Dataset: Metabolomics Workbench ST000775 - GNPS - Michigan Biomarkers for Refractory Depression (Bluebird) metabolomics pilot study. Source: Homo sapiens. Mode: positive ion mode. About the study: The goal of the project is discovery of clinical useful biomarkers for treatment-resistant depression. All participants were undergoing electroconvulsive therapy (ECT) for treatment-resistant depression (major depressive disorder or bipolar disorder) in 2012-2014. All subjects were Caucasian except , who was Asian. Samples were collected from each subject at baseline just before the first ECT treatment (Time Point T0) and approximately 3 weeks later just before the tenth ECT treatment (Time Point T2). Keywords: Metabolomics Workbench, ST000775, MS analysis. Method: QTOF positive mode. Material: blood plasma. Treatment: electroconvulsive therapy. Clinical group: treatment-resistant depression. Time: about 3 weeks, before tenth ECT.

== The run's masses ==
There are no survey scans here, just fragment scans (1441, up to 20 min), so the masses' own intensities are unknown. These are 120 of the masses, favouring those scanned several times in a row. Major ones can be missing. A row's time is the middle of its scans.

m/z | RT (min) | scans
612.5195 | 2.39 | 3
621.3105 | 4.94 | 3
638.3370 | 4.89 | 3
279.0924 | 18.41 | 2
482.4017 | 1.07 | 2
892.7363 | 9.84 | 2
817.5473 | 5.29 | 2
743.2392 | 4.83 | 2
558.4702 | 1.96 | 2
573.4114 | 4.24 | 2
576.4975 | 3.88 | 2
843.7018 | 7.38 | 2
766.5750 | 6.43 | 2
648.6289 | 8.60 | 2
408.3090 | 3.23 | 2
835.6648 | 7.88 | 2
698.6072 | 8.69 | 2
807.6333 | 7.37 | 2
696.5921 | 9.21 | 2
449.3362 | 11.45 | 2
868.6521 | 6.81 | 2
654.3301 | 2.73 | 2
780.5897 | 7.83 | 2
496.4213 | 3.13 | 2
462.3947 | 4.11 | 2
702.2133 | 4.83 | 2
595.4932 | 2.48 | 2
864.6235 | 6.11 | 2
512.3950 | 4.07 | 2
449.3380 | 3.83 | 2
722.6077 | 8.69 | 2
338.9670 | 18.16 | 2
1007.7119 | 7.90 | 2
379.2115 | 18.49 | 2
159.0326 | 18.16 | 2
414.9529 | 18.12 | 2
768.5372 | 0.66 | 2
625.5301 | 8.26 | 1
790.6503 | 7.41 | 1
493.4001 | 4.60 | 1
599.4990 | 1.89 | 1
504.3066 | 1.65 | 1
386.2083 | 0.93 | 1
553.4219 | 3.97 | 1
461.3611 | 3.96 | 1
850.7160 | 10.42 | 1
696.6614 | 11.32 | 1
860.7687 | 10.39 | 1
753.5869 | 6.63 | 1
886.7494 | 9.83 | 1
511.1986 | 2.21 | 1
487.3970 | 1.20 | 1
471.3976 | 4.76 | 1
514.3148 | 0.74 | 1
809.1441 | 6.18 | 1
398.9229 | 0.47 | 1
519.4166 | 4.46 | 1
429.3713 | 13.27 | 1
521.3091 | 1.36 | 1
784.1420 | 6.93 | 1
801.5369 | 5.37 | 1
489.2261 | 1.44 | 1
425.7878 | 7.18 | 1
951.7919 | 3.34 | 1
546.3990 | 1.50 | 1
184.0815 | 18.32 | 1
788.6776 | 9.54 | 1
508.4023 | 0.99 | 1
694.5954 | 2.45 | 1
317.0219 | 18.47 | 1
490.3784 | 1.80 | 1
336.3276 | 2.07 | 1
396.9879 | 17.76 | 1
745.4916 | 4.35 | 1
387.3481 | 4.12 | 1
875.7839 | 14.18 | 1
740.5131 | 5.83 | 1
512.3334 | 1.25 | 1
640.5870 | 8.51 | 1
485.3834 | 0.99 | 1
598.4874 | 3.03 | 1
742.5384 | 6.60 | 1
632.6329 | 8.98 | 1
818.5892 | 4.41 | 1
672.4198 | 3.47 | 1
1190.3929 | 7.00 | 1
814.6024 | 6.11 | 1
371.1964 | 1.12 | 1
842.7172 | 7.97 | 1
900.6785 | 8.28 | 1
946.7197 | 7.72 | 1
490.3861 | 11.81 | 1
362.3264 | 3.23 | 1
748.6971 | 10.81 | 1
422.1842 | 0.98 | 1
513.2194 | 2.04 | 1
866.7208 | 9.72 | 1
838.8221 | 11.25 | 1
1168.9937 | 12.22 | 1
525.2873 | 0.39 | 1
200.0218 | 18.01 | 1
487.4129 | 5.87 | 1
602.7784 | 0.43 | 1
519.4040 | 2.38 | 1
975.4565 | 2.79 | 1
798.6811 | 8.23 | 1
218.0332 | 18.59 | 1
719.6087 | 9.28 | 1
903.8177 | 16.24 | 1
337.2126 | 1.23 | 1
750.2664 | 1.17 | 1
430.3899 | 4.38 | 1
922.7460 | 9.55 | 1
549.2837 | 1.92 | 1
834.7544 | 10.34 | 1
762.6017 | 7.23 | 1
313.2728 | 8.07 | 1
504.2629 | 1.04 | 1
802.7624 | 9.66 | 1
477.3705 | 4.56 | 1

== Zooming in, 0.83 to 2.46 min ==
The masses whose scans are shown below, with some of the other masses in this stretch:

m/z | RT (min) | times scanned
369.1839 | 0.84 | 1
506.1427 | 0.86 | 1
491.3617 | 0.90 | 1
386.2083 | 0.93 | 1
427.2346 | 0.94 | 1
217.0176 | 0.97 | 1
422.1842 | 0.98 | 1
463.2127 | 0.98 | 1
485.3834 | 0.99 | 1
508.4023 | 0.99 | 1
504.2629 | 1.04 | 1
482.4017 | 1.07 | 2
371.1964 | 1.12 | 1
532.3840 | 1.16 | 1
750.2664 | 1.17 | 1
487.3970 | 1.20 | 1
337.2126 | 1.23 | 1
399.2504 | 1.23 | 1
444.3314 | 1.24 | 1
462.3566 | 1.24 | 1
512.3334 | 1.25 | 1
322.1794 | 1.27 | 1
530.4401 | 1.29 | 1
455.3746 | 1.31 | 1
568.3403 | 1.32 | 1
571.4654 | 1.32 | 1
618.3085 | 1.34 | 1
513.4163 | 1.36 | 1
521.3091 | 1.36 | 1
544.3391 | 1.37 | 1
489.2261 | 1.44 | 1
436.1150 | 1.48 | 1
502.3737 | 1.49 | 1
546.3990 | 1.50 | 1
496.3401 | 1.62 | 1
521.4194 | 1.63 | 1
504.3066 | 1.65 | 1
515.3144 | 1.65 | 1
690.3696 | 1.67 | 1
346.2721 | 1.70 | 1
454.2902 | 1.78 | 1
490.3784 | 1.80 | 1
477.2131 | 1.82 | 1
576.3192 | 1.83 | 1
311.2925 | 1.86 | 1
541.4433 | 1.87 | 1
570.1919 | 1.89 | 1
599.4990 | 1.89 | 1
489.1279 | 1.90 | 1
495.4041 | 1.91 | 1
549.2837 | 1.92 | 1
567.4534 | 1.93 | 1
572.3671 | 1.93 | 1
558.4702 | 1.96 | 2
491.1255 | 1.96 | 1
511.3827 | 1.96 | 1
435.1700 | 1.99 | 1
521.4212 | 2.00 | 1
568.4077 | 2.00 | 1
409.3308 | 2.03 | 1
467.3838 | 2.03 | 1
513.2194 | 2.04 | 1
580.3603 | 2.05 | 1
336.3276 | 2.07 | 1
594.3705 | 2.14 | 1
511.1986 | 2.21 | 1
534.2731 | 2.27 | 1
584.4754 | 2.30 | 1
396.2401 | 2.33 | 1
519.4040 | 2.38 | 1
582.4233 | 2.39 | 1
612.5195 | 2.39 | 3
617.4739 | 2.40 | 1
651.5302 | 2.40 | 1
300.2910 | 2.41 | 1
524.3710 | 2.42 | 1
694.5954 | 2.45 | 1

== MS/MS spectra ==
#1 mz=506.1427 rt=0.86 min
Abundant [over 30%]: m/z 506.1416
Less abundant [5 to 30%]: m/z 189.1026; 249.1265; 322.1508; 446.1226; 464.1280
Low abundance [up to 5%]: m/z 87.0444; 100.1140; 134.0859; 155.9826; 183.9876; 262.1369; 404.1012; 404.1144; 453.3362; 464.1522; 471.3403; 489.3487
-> [M+H]+ of C22H24ClN5O7; a weak lead is CC(=O)Nc1cc(N(CCOC(C)=O)CCOC(C)=O)ccc1N=Nc1ccc([N+](=O)[O-])cc1Cl or something close to it.
Ranked candidates for C22H24ClN5O7 [M+H]+: 0.40 CC(=O)Nc1cc(N(CCOC(C)=O)CCOC(C)=O)ccc1N=Nc1ccc([N+](=O)[O-])cc1Cl | 0.15 CC(=O)Nc1cc(N(CCOC(C)=O)CCOC(C)=O)ccc1N=Nc1cc([N+](=O)[O-])ccc1Cl | 0.04 CC(=O)Nc1cc(N=Nc2ccc([N+](=O)[O-])cc2Cl)ccc1N(CCOC(C)=O)CCOC(C)=O | 0.03 CC(=O)OCCN(CCOC(C)=O)c1cccc(NC(=O)CN=Nc2ccc([N+](=O)[O-])cc2Cl)c1 | 0.38 other
Peak formulas, by exact mass: 87.0444 = C4H7O2+ | 189.1026 = C11H13N2O+ | 262.1369 = C16H21ClN+ | 322.1508 = C14H20N5O4+ | 404.1012 = C19H19ClN3O5+ | 446.1226 = C20H21ClN5O5+ (C2H4O2 lost) | 506.1416 = precursor

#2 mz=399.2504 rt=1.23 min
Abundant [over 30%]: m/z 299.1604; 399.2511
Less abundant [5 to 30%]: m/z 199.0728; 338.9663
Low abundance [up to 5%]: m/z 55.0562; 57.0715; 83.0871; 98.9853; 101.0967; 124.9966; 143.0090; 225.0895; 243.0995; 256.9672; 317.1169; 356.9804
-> Neutral formula C18H39O7P ([M+H]+); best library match Tri(butoxyethyl)phosphate, SMILES CCCCOCCOP(=O)(OCCOCCCC)OCCOCCCC.
Peak formulas, by exact mass: 98.9853 = H4O4P+ | 101.0967 = C6H13O+ from *CCOCCCC | 199.0728 = C6H16O5P+ | 225.0895 = C8H18O5P+ | 243.0995 = C8H20O6P+ | 399.2511 = precursor

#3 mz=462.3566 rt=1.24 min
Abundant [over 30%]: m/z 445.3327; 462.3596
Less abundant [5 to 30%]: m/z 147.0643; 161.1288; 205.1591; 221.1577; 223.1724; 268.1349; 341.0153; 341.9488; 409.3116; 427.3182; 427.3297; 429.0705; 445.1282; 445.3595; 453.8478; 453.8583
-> Best ion formula, uncertain: C28H48NO4+.

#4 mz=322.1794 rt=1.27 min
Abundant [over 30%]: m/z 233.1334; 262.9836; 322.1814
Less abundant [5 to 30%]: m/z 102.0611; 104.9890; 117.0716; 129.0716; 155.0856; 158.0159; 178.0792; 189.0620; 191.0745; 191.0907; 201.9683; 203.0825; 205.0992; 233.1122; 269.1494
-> Best ion formula, uncertain: C21H24NO2+.
Peak formulas, by exact mass: 155.0856 = C12H11+ | 233.1334 = C18H17+ (C3H7NO2 lost) | 322.1814 = precursor

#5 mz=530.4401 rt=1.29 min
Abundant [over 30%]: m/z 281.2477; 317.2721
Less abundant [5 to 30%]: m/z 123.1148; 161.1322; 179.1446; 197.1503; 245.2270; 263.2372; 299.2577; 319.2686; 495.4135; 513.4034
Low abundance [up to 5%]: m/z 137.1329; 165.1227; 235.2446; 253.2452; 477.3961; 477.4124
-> C30H60NO6+; most likely C30H56O6 as [M+NH4]+. No structure assigned.
Peak formulas, by exact mass: 137.1329 = C10H17+ | 161.1322 = C12H17+ | 179.1446 = C12H19O+ | 245.2270 = C18H29+ | 263.2372 = C18H31O+ | 281.2477 = C18H33O2+ | 299.2577 = C18H35O3+ | 477.3961 = C30H53O4+ (2 H2O + NH3 lost)

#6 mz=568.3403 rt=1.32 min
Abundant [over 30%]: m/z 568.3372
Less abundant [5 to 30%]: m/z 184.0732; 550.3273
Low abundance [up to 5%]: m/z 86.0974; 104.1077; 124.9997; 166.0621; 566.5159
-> lysophosphatidylcholine; LPC 22:6; C30H50NO7P; [M+H]+.
Peak formulas, by exact mass: 86.0974 = C5H12N+ | 104.1077 = C5H14NO+ | 124.9997 = C2H6O4P+ | 184.0732 = C5H15NO4P+ | 550.3273 = C30H49NO6P+ (H2O lost) | 568.3372 = precursor

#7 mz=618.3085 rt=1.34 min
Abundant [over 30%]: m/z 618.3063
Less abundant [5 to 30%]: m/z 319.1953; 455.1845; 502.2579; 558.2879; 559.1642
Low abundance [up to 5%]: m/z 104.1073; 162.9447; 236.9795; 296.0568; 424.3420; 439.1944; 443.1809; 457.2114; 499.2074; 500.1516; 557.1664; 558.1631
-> Precursor loses C2H4O2 to 558.2879. By mass alone: 104.1073 C5H14NO+. Often a marker: 104.1073 (choline); isomers are possible.

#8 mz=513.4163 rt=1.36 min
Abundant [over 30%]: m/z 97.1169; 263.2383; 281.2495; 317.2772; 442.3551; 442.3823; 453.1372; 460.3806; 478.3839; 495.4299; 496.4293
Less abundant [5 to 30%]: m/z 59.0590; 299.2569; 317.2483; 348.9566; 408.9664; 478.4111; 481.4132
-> Best ion formula, uncertain: C30H57O6+. This ion alone may not settle the call.

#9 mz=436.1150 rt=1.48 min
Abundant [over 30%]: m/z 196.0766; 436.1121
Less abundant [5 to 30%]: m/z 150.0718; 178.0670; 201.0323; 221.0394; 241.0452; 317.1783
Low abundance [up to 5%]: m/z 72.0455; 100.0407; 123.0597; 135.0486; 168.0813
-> [M+H]+ of C20H16F7NO2; best candidate, uncertain: CC(OC1OCCN=C1c1ccc(F)cc1)c1cc(C(F)(F)F)cc(C(F)(F)F)c1. Class: Benzene and substituted derivatives.
Ranked candidates for C20H16F7NO2 [M+H]+: 0.56 CC(OC1OCCN=C1c1ccc(F)cc1)c1cc(C(F)(F)F)cc(C(F)(F)F)c1 | 0.44 other
Peak formulas, by exact mass: 150.0718 = C9H9FN+ | 436.1121 = precursor

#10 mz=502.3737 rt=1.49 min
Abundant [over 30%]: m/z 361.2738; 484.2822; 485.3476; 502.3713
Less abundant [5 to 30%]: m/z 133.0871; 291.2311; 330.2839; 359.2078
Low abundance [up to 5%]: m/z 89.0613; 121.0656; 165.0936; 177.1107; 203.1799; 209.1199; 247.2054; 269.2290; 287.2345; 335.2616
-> Precursor loses NH3 to 485.3476. By mass alone: 133.0871 C6H13O3+, 121.0656 C8H9O+.

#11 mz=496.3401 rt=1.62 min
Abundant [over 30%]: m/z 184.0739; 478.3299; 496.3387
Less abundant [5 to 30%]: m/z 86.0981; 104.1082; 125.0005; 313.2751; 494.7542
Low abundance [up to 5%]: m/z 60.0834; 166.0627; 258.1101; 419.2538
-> [M+H]+ of LPC 16:0, C24H50NO7P (rule-based lipid annotation).
Peak formulas, by exact mass: 104.1082 = C5H14NO+ | 125.0005 = C2H6O4P+ | 166.0627 = C5H13NO3P+ | 184.0739 = C5H15NO4P+ | 258.1101 = C8H21NO6P+ | 313.2751 = C19H37O3+ | 478.3299 = C24H49NO6P+ (H2O lost) | 496.3387 = precursor

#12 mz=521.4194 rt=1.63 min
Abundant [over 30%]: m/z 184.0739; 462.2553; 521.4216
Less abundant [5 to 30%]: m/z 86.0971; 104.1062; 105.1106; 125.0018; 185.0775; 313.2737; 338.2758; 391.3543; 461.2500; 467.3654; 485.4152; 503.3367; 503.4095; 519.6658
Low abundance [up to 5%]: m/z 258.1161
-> Precursor loses H2O to 503.4095. By mass alone: 86.0971 C5H12N+.

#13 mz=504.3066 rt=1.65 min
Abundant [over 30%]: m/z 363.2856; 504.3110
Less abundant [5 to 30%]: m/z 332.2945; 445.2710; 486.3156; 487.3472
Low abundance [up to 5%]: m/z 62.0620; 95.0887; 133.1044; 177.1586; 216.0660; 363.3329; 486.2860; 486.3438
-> Ion formula C25H47NO7P+; adduct and structure open. A better scan would help confirm this.

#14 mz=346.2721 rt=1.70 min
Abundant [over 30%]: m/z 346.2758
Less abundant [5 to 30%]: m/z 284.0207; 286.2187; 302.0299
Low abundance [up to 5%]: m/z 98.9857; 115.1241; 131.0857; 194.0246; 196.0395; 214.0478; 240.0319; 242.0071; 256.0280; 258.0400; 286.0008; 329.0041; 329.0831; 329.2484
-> Best ion formula, uncertain: C22H36NO2+. A better scan would help confirm this.

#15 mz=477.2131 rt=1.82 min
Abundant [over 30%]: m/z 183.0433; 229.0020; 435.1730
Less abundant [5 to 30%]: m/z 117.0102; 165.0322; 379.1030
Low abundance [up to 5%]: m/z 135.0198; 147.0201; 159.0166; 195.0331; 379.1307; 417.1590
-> Best ion formula, uncertain: C22H39O7P2+.
Peak formulas, by exact mass: 147.0201 = C5H8O3P+ | 165.0322 = C5H10O4P+ | 183.0433 = C12H7O2+ | 229.0020 = C5H11O6P2+ | 435.1730 = C19H33O7P2+ (C3H6 lost)

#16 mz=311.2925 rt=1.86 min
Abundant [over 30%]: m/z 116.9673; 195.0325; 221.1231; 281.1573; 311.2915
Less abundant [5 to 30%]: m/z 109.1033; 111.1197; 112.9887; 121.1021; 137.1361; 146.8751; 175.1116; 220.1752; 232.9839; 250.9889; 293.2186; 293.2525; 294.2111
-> Unknown.

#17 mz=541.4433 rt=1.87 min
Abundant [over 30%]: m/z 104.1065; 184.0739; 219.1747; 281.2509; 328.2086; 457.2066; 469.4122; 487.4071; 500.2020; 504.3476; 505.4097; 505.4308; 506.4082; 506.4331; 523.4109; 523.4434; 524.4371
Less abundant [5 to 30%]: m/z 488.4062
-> Precursor loses H2O + NH3 to 506.4082. By mass alone: 104.1065 C5H14NO+. Often a marker: 104.1065 (choline); isomers are possible.

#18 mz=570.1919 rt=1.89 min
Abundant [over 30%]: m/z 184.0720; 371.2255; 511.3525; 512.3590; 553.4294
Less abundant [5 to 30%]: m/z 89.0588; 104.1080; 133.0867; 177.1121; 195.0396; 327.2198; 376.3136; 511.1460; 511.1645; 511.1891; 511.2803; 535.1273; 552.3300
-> By mass alone: 133.0867 C6H13O3+, 104.1080 C5H14NO+. Often a marker: 133.0867 (polyethylene glycol unit); isomers are possible.

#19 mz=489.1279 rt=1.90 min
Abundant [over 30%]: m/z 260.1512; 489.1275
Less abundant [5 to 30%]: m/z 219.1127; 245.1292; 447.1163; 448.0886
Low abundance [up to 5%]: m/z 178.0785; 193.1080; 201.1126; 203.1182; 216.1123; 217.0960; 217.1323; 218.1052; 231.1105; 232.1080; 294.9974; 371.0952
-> [M+H]+ of C21H21ClN6O6, probably C=CCN(CC=C)c1cc(NC(C)=O)c(N=Nc2c(Cl)cc([N+](=O)[O-])cc2[N+](=O)[O-])cc1OC. Class: Benzene and substituted derivatives.
Ranked candidates for C21H21ClN6O6 [M+H]+: 0.73 C=CCN(CC=C)c1cc(NC(C)=O)c(N=Nc2c(Cl)cc([N+](=O)[O-])cc2[N+](=O)[O-])cc1OC | 0.27 other
Peak formulas, by exact mass: 201.1126 = C10H17O4+ | 203.1182 = C12H15N2O+ | 217.0960 = C7H14ClN6+ | 232.1080 = C12H14N3O2+ | 447.1163 = C19H20ClN6O5+ (C2H2O lost) | 448.0886 = C18H17ClN6O6+• | 489.1275 = precursor

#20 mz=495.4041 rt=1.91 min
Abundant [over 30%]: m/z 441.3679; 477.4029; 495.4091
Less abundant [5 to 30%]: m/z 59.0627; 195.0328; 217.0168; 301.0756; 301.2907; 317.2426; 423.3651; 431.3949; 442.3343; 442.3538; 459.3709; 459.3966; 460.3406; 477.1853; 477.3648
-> Best ion formula, uncertain: C30H55O5+. A better scan would help confirm this.

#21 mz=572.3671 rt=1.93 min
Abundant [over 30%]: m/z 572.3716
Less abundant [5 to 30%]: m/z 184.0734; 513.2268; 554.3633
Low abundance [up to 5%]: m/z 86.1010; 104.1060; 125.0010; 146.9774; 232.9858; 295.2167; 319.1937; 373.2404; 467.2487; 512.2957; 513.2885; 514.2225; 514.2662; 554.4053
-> Best ion formula, uncertain: C30H55NO7P+. This ion alone may not settle the call.

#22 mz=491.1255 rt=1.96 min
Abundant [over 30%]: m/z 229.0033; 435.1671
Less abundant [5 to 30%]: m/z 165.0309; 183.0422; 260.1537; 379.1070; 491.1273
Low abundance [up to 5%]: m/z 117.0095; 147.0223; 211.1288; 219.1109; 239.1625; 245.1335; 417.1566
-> Best ion formula, uncertain: C21H22ClN6O6+. What was isolated is the M+2 isotope of that ion.

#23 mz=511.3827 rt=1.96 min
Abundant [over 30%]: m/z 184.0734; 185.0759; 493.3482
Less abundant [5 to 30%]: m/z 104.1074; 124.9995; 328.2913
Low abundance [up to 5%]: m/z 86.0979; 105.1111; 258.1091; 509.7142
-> C25H56N2O6P+; most likely C25H52NO6P as [M+NH4]+. No structure assigned.
Peak formulas, by exact mass: 104.1074 = C5H14NO+ | 184.0734 = C5H15NO4P+

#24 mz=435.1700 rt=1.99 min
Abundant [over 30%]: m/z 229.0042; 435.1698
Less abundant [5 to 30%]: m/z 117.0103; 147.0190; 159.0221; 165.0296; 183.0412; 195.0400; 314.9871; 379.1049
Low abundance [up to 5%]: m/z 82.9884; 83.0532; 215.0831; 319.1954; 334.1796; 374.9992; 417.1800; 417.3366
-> Best ion formula, uncertain: C19H33O7P2+. A better scan would help confirm this.

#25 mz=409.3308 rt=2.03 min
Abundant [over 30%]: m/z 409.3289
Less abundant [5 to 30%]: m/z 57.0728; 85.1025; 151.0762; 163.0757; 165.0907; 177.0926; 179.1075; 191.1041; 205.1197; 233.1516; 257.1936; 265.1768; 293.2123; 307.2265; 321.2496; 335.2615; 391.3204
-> Formula candidates: C25H45O4+ 0.95. Top candidate: [M+H]+ of C25H44O4. Under C25H45O4+: peaks explained: 391.3204 C25H43O3+, 307.2265 C19H31O3+, 293.2123 C18H29O3+, 179.1075 C11H15O2+, 177.0926 C11H13O2+, 165.0907 C10H13O2+, 163.0757 C10H11O2+, 151.0762 C9H11O2+. Precursor loses H2O to 391.3204.

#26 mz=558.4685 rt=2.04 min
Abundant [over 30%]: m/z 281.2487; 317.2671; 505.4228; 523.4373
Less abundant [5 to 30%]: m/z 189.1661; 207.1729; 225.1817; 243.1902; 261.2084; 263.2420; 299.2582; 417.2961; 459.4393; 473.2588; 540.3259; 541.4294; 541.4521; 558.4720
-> Best ion formula, uncertain: C32H64NO6+. A better scan would help confirm this.

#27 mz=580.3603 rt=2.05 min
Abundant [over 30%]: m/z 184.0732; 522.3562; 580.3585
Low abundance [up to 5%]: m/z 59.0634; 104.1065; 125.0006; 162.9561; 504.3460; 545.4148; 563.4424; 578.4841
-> Formula candidates: C28H55NO9P+ 0.46.

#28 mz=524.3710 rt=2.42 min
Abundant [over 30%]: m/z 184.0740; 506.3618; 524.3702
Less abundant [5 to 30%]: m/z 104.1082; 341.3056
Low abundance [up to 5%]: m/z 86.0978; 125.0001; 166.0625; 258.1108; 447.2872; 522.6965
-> Level 3: LPC 18:0 | C26H54NO7P | [M+H]+.
Peak formulas, by exact mass: 104.1082 = C5H14NO+ | 125.0001 = C2H6O4P+ | 184.0740 = C5H15NO4P+ | 258.1108 = C8H21NO6P+ | 341.3056 = C21H41O3+ | 506.3618 = C26H53NO6P+ (H2O lost) | 524.3702 = precursor

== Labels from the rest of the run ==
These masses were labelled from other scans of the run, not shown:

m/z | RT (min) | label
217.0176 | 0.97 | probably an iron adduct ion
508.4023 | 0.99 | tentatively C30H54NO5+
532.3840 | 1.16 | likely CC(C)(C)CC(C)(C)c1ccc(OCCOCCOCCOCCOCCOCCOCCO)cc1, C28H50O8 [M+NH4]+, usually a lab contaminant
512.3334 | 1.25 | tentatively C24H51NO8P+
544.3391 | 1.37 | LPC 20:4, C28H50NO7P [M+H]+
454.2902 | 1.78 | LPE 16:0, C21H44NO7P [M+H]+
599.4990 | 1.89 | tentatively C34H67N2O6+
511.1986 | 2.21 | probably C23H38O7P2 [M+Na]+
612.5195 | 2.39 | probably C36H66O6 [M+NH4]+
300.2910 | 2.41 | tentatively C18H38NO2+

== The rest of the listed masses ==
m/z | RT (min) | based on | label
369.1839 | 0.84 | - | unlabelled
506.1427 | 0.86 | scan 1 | tentatively CC(=O)Nc1cc(N(CCOC(C)=O)CCOC(C)=O)ccc1N=Nc1ccc([N+](=O)[O-])cc1Cl or an isomer, C22H24ClN5O7 [M+H]+, usually a lab contaminant
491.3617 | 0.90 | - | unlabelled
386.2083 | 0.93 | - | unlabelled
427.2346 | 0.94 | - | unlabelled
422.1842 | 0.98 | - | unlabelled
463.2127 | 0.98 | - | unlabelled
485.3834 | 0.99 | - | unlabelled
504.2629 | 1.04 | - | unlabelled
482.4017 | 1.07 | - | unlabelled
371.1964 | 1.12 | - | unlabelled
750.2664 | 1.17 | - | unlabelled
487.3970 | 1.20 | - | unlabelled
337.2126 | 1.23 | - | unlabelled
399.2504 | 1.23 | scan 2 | putatively Tri(butoxyethyl)phosphate, C18H39O7P [M+H]+, usually a lab contaminant
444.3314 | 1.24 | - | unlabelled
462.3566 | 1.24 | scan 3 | tentatively C28H48NO4+
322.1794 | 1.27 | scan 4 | tentatively C21H24NO2+
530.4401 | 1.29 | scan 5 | probably C30H56O6 [M+NH4]+
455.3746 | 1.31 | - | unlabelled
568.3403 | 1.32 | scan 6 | LPC 22:6, C30H50NO7P [M+H]+
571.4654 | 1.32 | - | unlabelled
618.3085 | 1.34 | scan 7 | unlabelled
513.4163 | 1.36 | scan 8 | tentatively C30H57O6+
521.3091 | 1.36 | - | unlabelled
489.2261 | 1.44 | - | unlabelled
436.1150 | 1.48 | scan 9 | tentatively CC(OC1OCCN=C1c1ccc(F)cc1)c1cc(C(F)(F)F)cc(C(F)(F)F)c1, C20H16F7NO2 [M+H]+
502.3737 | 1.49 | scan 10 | unlabelled
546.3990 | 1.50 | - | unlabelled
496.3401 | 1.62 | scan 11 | LPC 16:0, C24H50NO7P [M+H]+
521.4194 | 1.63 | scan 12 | unlabelled
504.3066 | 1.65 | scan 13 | probably C25H47NO7P+
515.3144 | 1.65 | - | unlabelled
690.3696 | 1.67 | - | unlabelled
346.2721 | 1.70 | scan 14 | tentatively C22H36NO2+
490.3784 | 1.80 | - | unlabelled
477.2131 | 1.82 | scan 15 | tentatively C22H39O7P2+
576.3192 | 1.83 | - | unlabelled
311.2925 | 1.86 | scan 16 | unlabelled
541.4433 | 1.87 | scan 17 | unlabelled
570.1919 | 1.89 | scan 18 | unlabelled
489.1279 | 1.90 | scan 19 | likely C=CCN(CC=C)c1cc(NC(C)=O)c(N=Nc2c(Cl)cc([N+](=O)[O-])cc2[N+](=O)[O-])cc1OC, C21H21ClN6O6 [M+H]+, usually a lab contaminant
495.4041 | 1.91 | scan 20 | tentatively C30H55O5+
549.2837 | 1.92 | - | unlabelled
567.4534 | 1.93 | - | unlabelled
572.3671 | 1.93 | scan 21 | tentatively C30H55NO7P+
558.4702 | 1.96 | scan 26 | tentatively C32H64NO6+
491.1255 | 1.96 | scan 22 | perhaps an isotope peak of C21H22ClN6O6+
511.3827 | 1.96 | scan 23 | probably C25H52NO6P [M+NH4]+
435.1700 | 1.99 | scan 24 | tentatively C19H33O7P2+
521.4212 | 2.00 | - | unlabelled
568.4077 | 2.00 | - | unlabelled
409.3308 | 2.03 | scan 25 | unlabelled
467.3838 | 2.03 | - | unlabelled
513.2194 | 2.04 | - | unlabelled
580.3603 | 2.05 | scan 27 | unlabelled
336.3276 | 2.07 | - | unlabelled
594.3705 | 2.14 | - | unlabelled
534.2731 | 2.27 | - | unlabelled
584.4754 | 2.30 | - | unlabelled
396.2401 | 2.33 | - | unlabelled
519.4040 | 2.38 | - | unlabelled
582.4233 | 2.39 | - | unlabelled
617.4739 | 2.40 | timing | probably [M+Na]+ of the molecule that gives 612.5195 (C36H66O6)
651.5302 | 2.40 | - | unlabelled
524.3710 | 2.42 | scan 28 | LPC 18:0, C26H54NO7P [M+H]+
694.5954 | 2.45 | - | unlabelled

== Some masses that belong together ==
- At 2.39 min, 2 masses probably come from one molecule, C36H66O6: 612.5195 [M+NH4]+ and 617.4739 [M+Na]+.